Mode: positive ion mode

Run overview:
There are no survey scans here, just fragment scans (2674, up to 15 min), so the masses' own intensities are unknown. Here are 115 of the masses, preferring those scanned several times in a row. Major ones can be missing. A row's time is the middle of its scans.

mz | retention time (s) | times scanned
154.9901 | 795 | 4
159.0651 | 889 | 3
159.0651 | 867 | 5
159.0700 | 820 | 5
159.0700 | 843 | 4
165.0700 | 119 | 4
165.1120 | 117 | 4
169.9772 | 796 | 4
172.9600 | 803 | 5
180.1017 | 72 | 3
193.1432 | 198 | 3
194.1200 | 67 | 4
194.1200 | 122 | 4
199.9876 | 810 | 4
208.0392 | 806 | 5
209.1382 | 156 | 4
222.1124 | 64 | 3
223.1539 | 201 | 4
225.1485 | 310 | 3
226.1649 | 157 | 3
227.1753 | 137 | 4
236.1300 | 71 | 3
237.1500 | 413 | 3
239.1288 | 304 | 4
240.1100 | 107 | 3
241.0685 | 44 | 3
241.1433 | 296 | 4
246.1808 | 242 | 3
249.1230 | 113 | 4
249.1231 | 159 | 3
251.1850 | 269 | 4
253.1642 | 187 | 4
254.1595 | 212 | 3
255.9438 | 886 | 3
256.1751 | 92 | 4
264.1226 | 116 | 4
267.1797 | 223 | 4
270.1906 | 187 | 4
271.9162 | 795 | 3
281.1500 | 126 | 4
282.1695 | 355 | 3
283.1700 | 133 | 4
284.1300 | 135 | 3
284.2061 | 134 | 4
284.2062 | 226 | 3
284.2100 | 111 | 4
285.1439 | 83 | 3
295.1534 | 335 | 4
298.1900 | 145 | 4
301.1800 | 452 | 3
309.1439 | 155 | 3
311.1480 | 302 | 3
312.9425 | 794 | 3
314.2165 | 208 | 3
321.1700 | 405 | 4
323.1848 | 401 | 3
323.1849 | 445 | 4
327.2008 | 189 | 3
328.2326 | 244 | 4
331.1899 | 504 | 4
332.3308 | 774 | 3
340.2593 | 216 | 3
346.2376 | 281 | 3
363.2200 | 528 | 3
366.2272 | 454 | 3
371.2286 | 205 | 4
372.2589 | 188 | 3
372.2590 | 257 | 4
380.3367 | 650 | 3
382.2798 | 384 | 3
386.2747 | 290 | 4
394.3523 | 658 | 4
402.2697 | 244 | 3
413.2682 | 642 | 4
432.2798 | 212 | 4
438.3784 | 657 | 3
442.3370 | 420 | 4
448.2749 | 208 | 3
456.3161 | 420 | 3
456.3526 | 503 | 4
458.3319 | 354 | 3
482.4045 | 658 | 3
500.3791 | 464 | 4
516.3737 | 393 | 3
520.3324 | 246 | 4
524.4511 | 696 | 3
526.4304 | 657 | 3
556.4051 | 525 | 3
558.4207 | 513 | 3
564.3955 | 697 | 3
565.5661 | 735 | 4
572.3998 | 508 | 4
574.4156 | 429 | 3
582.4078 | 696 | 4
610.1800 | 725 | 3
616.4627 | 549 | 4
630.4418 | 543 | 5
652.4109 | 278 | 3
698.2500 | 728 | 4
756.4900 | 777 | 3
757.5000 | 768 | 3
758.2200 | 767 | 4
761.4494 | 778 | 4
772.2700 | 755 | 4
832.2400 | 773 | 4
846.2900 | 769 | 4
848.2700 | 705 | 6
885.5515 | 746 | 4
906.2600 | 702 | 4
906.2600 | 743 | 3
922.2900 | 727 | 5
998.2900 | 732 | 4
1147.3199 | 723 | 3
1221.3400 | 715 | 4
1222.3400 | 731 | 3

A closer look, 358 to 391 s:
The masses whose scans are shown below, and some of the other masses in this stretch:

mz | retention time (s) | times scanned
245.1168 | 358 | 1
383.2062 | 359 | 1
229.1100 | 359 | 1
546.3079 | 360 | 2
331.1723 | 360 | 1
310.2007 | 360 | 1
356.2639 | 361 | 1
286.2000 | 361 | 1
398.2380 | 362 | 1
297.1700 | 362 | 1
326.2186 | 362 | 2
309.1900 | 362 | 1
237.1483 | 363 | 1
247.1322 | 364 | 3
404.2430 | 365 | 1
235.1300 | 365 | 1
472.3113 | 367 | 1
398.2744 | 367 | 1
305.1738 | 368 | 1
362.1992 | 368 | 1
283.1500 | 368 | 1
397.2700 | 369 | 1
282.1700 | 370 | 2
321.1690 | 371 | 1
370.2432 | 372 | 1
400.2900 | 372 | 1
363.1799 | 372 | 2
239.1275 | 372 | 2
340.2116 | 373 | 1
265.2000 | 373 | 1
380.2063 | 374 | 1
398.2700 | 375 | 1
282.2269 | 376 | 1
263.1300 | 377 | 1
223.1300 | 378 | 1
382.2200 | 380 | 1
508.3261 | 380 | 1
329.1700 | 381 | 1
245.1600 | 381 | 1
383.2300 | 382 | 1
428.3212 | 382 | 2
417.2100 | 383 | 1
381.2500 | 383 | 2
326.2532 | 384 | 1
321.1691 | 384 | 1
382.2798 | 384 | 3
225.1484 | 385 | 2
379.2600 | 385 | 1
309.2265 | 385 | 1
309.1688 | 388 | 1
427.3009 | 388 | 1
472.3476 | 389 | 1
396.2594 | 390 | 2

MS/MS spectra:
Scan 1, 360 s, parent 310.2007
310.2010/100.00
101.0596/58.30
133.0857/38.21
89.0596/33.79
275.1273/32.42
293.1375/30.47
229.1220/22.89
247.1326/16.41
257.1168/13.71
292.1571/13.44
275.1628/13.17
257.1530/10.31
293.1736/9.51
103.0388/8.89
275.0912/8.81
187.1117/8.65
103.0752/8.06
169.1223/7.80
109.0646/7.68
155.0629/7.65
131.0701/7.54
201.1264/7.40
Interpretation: C17H28NO4+; most likely C17H24O4 as [M+NH4]+. No structure assigned. Estimated probability 0.90.
Fragment ions: 101.0596 C5H9O2+; 103.0388 C4H7O3+; 103.0752 C5H11O2+; 109.0646 C7H9O+; 131.0701 C6H11O3+; 169.1223 C10H17O2+; 201.1264 C14H17O+; 229.1220 C15H17O2+; 247.1326 C15H19O3+; 257.1530 C17H21O2+; 275.1628 C17H23O3+; 293.1736 C17H25O4+; 310.2010 C17H28NO4+ (precursor)

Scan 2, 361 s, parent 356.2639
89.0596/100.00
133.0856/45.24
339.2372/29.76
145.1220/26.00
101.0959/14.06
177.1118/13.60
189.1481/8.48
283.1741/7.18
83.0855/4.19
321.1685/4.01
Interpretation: Likely CCCCOCCOCCOCCOCCOCCOCCO (C16H34O7, [M+NH4]+). Estimated probability 0.70. Likely class: Organooxygen compounds.
Possible structures for C16H34O7 [M+NH4]+ (probability): CCCCOCCOCCOCCOCCOCCOCCO 70%; CC(C)COCCOCCOCCOCCOCCOCCO 3%; something else 27%
Fragment ions: 83.0855 C6H11+; 89.0596 C4H9O2+ (piece *CCOCCO); 101.0959 C6H13O+ (piece *CCOCCCC); 145.1220 C8H17O2+ (piece *CCOCCOCCCC); 177.1118 C8H17O4+ (piece *CCOCCOCCOCCO); 189.1481 C10H21O3+ (piece *CCOCCOCCOCCCC); 283.1741 C12H27O7+ (piece *OCCOCCOCCOCCOCCOCCO); 339.2372 C16H35O7+

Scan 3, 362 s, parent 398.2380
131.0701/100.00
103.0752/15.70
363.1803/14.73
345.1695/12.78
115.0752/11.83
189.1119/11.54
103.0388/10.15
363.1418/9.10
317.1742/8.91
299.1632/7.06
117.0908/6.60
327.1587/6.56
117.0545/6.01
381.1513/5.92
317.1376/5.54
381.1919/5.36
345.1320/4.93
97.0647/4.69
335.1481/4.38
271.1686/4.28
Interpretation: Ion formula probably C17H36NO9+. Estimated probability 0.65.
Fragment ions: 97.0647 C6H9O+; 103.0388 C4H7O3+; 103.0752 C5H11O2+; 115.0752 C6H11O2+; 117.0545 C5H9O3+; 117.0908 C6H13O2+; 131.0701 C6H11O3+; 189.1119 C9H17O4+

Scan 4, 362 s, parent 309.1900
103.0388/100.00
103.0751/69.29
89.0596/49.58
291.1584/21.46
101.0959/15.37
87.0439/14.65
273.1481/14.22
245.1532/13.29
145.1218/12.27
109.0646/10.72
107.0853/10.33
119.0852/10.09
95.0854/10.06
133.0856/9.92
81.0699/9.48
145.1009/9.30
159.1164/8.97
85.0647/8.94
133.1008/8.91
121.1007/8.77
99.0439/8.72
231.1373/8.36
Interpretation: Ion formula probably C14H29O7+. Estimated probability 0.55.
Possible structures for C14H28O7 [M+H]+ (probability): 2-[2-[2-[2-(2-butoxyethoxy)ethoxy]ethoxy]ethoxy]acetic acid, CCCCOCCOCCOCCOCCOCC(=O)O 37%; something else 63%
Fragment ions: 81.0699 C6H9+; 85.0647 C5H9O+; 87.0439 C4H7O2+; 89.0596 C4H9O2+; 95.0854 C7H11+; 99.0439 C5H7O2+; 101.0959 C6H13O+; 103.0388 C4H7O3+; 103.0751 C5H11O2+; 107.0853 C8H11+; 109.0646 C7H9O+; 119.0852 C9H11+; 145.1218 C8H17O2+

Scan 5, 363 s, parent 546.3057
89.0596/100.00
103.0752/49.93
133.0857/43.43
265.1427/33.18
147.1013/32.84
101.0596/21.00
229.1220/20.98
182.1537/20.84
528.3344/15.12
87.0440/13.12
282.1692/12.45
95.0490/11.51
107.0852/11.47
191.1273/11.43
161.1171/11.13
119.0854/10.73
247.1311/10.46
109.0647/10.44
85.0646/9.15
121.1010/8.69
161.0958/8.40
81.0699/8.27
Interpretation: Ion formula probably C30H44NO8+. Estimated probability 0.65.
Fragment ions: 81.0699 C6H9+; 85.0646 C5H9O+; 87.0440 C4H7O2+; 95.0490 C6H7O+; 101.0596 C5H9O2+; 103.0752 C5H11O2+; 107.0852 C8H11+; 109.0647 C7H9O+; 119.0854 C9H11+; 147.1013 C7H15O3+; 161.0958 C11H13O+; 161.1171 C8H17O3+; 182.1537 C11H20NO+; 191.1273 C9H19O4+; 229.1220 C15H17O2+; 265.1427 C15H21O4+; 282.1692 C15H24NO4+

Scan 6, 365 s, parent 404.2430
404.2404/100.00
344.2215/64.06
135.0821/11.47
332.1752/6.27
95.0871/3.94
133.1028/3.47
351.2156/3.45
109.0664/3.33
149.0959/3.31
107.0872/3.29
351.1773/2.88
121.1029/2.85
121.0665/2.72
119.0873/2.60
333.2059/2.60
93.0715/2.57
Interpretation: Ion formula C23H34NO5+; adduct and structure open. A better scan would help confirm this. Estimated probability 0.93.
Possible structures (probability): CC(=O)OC1CCC2(C)C(=CC(=O)NC3C2CCC2(C)C3CCC23OCCO3)C1 as [M+H]+ 11%; Epoxideoxycorticosterone acetate, CC(=O)OCC(=O)C12OC1CC1C3CCC4=CC(=O)CCC4(C)C3CCC12C as [M+NH4]+ 5%; something else 84%
Fragment ions: 149.0959 C10H13O+; 333.2059 C20H29O4+; 344.2215 C21H30NO3+; 351.2156 C20H31O5+; 404.2404 C23H34NO5+ (precursor)

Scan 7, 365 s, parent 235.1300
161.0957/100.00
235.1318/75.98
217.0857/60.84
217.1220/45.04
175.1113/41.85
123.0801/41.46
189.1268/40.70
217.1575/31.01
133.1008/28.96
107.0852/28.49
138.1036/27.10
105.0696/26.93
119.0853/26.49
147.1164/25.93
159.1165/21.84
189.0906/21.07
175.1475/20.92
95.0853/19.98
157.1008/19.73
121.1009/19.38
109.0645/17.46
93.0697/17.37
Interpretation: Fragments with one fitting formula: 123.0801 C8H11O+, 109.0645 C7H9O+, 107.0852 C8H11+, 95.0853 C7H11+, 93.0697 C7H9+. Formula: undetermined. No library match.

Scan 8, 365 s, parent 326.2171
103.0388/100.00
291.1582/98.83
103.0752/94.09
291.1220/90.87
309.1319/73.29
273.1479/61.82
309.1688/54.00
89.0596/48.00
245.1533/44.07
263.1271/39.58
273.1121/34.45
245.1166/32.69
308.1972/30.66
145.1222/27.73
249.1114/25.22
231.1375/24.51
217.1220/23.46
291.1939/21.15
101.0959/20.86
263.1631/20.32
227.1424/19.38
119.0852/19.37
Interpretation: Fragments with one fitting formula: 145.1222 C8H17O2+, 119.0852 C9H11+, 103.0752 C5H11O2+, 103.0388 C4H7O3+, 101.0959 C6H13O+, 89.0596 C4H9O2+. Formula: undetermined. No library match.

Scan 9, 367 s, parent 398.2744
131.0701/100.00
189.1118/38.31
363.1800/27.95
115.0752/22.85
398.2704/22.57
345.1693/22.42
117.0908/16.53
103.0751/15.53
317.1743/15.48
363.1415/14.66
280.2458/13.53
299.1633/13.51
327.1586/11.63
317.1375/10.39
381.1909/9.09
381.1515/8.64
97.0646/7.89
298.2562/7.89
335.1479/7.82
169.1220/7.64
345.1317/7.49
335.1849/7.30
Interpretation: C18H40NO8+; most likely C18H36O8 as [M+NH4]+. No structure assigned. Estimated probability 0.82.
Fragment ions: 97.0646 C6H9O+; 103.0751 C5H11O2+; 115.0752 C6H11O2+; 117.0908 C6H13O2+; 131.0701 C6H11O3+; 169.1220 C10H17O2+; 189.1118 C9H17O4+; 398.2704 C18H40NO8+ (precursor)

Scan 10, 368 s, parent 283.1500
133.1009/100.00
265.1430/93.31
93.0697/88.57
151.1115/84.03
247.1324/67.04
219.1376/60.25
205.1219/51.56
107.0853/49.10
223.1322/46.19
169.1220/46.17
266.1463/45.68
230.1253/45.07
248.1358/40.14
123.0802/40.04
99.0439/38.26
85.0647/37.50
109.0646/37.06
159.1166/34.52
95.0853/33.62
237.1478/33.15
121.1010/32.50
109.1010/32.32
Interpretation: Fragments with one fitting formula: 169.1220 C10H17O2+, 109.1010 C8H13+, 107.0853 C8H11+, 99.0439 C5H7O2+, 95.0853 C7H11+, 93.0697 C7H9+, 85.0647 C5H9O+. Formula: undetermined. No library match.

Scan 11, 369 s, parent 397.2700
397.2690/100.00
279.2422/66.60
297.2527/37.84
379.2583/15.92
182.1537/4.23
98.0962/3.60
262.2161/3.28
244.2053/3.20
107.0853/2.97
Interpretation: C21H37N2O5+; most likely C21H36N2O5 as [M+H]+. No structure assigned. Estimated probability 0.85.
Fragment ions: 98.0962 C6H12N+; 107.0853 C8H11+; 182.1537 C11H20NO+; 244.2053 C17H26N+; 262.2161 C17H28NO+; 279.2422 C17H31N2O+; 297.2527 C17H33N2O2+; 379.2583 C21H35N2O4+; 397.2690 C21H37N2O5+ (precursor)

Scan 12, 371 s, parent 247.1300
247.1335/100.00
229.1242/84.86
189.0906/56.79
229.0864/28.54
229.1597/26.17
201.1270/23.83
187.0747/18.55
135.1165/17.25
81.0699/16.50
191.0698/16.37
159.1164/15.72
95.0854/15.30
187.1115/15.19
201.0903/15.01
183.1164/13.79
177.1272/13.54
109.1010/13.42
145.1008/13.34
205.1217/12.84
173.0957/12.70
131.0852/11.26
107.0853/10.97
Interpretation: Fragments with one fitting formula: 135.1165 C10H15+, 109.1010 C8H13+, 107.0853 C8H11+, 95.0854 C7H11+, 81.0699 C6H9+. Formula: undetermined. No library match.

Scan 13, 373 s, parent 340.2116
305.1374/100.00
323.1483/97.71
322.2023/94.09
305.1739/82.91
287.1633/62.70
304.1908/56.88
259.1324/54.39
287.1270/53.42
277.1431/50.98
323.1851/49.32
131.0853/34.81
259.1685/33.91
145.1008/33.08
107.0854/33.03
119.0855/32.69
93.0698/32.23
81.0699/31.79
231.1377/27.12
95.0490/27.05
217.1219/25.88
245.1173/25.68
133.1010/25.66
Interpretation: Ion formula probably C18H30NO5+. Estimated probability 0.89.
Fragment ions: 81.0699 C6H9+; 93.0698 C7H9+; 95.0490 C6H7O+; 107.0854 C8H11+; 119.0855 C9H11+; 131.0853 C10H11+; 231.1377 C15H19O2+; 245.1173 C15H17O3+; 259.1324 C16H19O3+; 259.1685 C17H23O2+; 277.1431 C16H21O4+; 287.1633 C18H23O3+; 304.1908 C18H26NO3+; 305.1739 C18H25O4+; 323.1851 C18H27O5+

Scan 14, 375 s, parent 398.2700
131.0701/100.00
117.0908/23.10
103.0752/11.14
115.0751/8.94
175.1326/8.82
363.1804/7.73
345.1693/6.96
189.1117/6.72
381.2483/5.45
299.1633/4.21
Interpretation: Ion formula probably C25H36NO3+. Possibly formed in the source. Estimated probability 0.57.
Fragment ions: 103.0752 C5H11O2+; 115.0751 C6H11O2+; 117.0908 C6H13O2+; 131.0701 C6H11O3+; 175.1326 C9H19O3+; 299.1633 C19H23O3+

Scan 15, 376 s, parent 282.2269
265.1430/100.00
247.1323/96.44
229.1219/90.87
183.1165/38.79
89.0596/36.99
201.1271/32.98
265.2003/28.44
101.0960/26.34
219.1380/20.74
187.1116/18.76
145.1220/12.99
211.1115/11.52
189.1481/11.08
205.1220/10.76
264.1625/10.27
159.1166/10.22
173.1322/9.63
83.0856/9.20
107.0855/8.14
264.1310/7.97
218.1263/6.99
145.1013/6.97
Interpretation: Ion formula C13H32NO5+; adduct and structure open. A better scan would help confirm this. Some main peaks are unassigned, so the spectrum may be mixed.

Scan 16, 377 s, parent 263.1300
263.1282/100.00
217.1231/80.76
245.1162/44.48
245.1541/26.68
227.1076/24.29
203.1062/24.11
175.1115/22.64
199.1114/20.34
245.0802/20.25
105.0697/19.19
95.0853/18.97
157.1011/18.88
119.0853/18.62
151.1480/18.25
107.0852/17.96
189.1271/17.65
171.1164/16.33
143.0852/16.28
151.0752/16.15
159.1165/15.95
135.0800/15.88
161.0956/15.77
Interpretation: Losses from the precursor: 2 H2O to 227.1076. Fragments with one fitting formula: 171.1164 C13H15+, 157.1011 C12H13+, 151.1480 C11H19+, 143.0852 C11H11+, 119.0853 C9H11+, 107.0852 C8H11+, 105.0697 C8H9+, 95.0853 C7H11+. Formula: undetermined. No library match.

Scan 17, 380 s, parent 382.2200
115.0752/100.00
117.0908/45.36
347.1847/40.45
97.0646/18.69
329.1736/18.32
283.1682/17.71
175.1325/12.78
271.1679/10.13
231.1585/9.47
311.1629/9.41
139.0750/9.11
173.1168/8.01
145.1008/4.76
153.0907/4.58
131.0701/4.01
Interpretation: Fragments with one fitting formula: 173.1168 C9H17O3+, 117.0908 C6H13O2+, 115.0752 C6H11O2+, 97.0646 C6H9O+. Formula: undetermined. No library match.

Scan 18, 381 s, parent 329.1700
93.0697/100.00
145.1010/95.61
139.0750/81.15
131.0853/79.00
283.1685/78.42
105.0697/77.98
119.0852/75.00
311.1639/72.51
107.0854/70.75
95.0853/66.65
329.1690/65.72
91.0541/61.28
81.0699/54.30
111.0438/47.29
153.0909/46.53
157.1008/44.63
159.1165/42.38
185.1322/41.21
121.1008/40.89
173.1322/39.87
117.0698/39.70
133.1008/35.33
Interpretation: Fragments with one fitting formula: 157.1008 C12H13+, 153.0909 C9H13O2+, 131.0853 C10H11+, 119.0852 C9H11+, 117.0698 C9H9+, 111.0438 C6H7O2+, 107.0854 C8H11+, 105.0697 C8H9+, 95.0853 C7H11+, 93.0697 C7H9+, 91.0541 C7H7+, 81.0699 C6H9+. Formula candidates: C15H25N2O6+, score 0.35. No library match.

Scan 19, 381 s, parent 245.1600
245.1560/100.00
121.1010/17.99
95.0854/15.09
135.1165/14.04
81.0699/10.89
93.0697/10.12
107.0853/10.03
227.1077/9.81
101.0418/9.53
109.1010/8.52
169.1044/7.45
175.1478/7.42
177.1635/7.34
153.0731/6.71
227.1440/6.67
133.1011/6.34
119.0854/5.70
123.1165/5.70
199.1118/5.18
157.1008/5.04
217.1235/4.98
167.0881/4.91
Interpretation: Formula: undetermined. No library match.

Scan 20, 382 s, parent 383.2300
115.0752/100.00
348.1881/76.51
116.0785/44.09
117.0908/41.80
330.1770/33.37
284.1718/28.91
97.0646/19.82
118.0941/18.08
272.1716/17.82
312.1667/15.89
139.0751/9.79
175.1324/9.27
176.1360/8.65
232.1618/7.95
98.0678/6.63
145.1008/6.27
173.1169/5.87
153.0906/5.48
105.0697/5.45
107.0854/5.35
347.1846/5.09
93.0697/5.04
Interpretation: Fragments with one fitting formula: 173.1169 C9H17O3+, 139.0751 C8H11O2+, 117.0908 C6H13O2+, 115.0752 C6H11O2+, 107.0854 C8H11+, 105.0697 C8H9+, 97.0646 C6H9O+, 93.0697 C7H9+. Formula: undetermined. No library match.

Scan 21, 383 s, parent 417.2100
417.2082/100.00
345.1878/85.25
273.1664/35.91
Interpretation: C18H34NaO9+; most likely C18H34O9 as [M+Na]+. No structure assigned. Estimated probability 0.90. Likely class: Carboxylic acids and derivatives.
Possible structures for C18H34O9 [M+Na]+ (probability): O=C(O)CCOCCCOCCCOCCCOCCCOCCC(=O)O (in silico) 15%; C=CCOCCOCCOCCOCCOCCOCCOCCC(=O)O 8%; something else 77%
Fragment ions: 273.1664 C12H26NaO5+; 345.1878 C15H30NaO7+; 417.2082 C18H34NaO9+ (precursor)

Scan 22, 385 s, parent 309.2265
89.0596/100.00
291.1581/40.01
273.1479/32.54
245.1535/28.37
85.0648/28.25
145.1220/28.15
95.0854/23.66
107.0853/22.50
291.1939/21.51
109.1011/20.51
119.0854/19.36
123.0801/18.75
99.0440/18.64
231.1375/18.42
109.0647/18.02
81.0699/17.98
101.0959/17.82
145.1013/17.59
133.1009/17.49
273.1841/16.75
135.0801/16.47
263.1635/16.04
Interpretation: C15H33O6+; most likely C15H32O6 as [M+H]+. No structure assigned. Estimated probability 0.87. Likely class: Organooxygen compounds. A better scan would help confirm this.
Fragment ions: 81.0699 C6H9+; 85.0648 C5H9O+; 89.0596 C4H9O2+; 95.0854 C7H11+; 99.0440 C5H7O2+; 101.0959 C6H13O+; 107.0853 C8H11+; 109.0647 C7H9O+; 109.1011 C8H13+; 119.0854 C9H11+; 123.0801 C8H11O+; 135.0801 C9H11O+; 145.1220 C8H17O2+

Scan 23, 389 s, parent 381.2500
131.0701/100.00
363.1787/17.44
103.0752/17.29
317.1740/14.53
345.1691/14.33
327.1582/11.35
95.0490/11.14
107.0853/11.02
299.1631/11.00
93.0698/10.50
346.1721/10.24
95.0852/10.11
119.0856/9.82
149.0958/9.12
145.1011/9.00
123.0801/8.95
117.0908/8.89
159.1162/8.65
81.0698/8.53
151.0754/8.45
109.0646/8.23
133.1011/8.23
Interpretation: Fragments with one fitting formula: 151.0754 C9H11O2+, 149.0958 C10H13O+, 131.0701 C6H11O3+, 123.0801 C8H11O+, 119.0856 C9H11+, 117.0908 C6H13O2+, 109.0646 C7H9O+, 107.0853 C8H11+, 103.0752 C5H11O2+, 95.0852 C7H11+, 95.0490 C6H7O+, 93.0698 C7H9+, 81.0698 C6H9+. Formula: undetermined. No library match.

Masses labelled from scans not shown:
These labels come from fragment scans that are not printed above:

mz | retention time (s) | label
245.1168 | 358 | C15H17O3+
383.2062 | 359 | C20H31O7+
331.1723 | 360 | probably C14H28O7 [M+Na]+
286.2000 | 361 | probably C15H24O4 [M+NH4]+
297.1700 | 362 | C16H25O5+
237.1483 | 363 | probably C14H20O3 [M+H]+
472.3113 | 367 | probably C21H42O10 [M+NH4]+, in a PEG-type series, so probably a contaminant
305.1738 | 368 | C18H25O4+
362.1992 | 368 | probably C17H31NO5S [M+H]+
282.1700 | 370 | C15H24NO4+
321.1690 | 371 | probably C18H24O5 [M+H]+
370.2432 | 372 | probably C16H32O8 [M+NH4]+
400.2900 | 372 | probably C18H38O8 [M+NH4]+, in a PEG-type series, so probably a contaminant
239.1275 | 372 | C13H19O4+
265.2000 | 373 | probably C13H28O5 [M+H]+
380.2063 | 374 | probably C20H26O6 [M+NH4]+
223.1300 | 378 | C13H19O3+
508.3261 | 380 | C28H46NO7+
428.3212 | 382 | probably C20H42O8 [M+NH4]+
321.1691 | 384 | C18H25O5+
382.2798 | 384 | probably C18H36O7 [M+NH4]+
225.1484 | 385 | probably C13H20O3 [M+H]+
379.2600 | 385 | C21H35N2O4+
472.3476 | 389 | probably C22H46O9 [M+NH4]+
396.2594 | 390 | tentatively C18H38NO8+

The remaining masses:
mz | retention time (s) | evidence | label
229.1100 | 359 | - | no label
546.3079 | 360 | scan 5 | tentatively C30H44NO8+
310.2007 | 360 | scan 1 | probably C17H24O4 [M+NH4]+
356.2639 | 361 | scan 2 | likely CCCCOCCOCCOCCOCCOCCOCCO, C16H34O7 [M+NH4]+, usually a lab contaminant
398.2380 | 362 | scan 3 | tentatively C17H36NO9+
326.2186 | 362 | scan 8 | no label
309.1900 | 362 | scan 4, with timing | probably [M+H]+ of the molecule that gives 331.1723 (C14H28O7)
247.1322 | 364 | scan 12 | no label
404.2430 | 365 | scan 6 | probably C23H34NO5+
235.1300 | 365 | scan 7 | no label
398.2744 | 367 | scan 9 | probably C18H36O8 [M+NH4]+
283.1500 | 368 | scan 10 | no label
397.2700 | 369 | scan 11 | probably C21H36N2O5 [M+H]+
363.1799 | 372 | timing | probably [M+H]+ of the molecule that gives 380.2063 (C20H26O6)
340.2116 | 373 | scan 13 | tentatively C18H30NO5+
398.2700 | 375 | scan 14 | tentatively C25H36NO3+
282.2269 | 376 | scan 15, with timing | probably [M+NH4]+ of the molecule that gives 265.2000 (C13H28O5)
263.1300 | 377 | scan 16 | no label
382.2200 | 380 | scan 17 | no label
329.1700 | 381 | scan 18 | no label
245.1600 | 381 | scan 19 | no label
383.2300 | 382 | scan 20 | no label
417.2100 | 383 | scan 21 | probably C18H34O9 [M+Na]+
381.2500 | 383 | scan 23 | no label
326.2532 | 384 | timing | probably [M+NH4]+ of the molecule that gives 309.2265 (C15H32O6)
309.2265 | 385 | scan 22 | probably C15H32O6 [M+H]+
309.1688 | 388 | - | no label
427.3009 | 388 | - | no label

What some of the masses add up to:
- At 360 s, 2 masses probably come from one molecule, C14H28O7: 331.1723 [M+Na]+ and 309.1900 [M+H]+.
- At 373 s, 2 masses probably come from one molecule, C13H28O5: 265.2000 [M+H]+ and 282.2269 [M+NH4]+.
- At 374 s, 2 masses probably come from one molecule, C20H26O6: 380.2063 [M+NH4]+ and 363.1799 [M+H]+.
- At 385 s, 2 masses probably come from one molecule, C15H32O6: 309.2265 [M+H]+ and 326.2532 [M+NH4]+.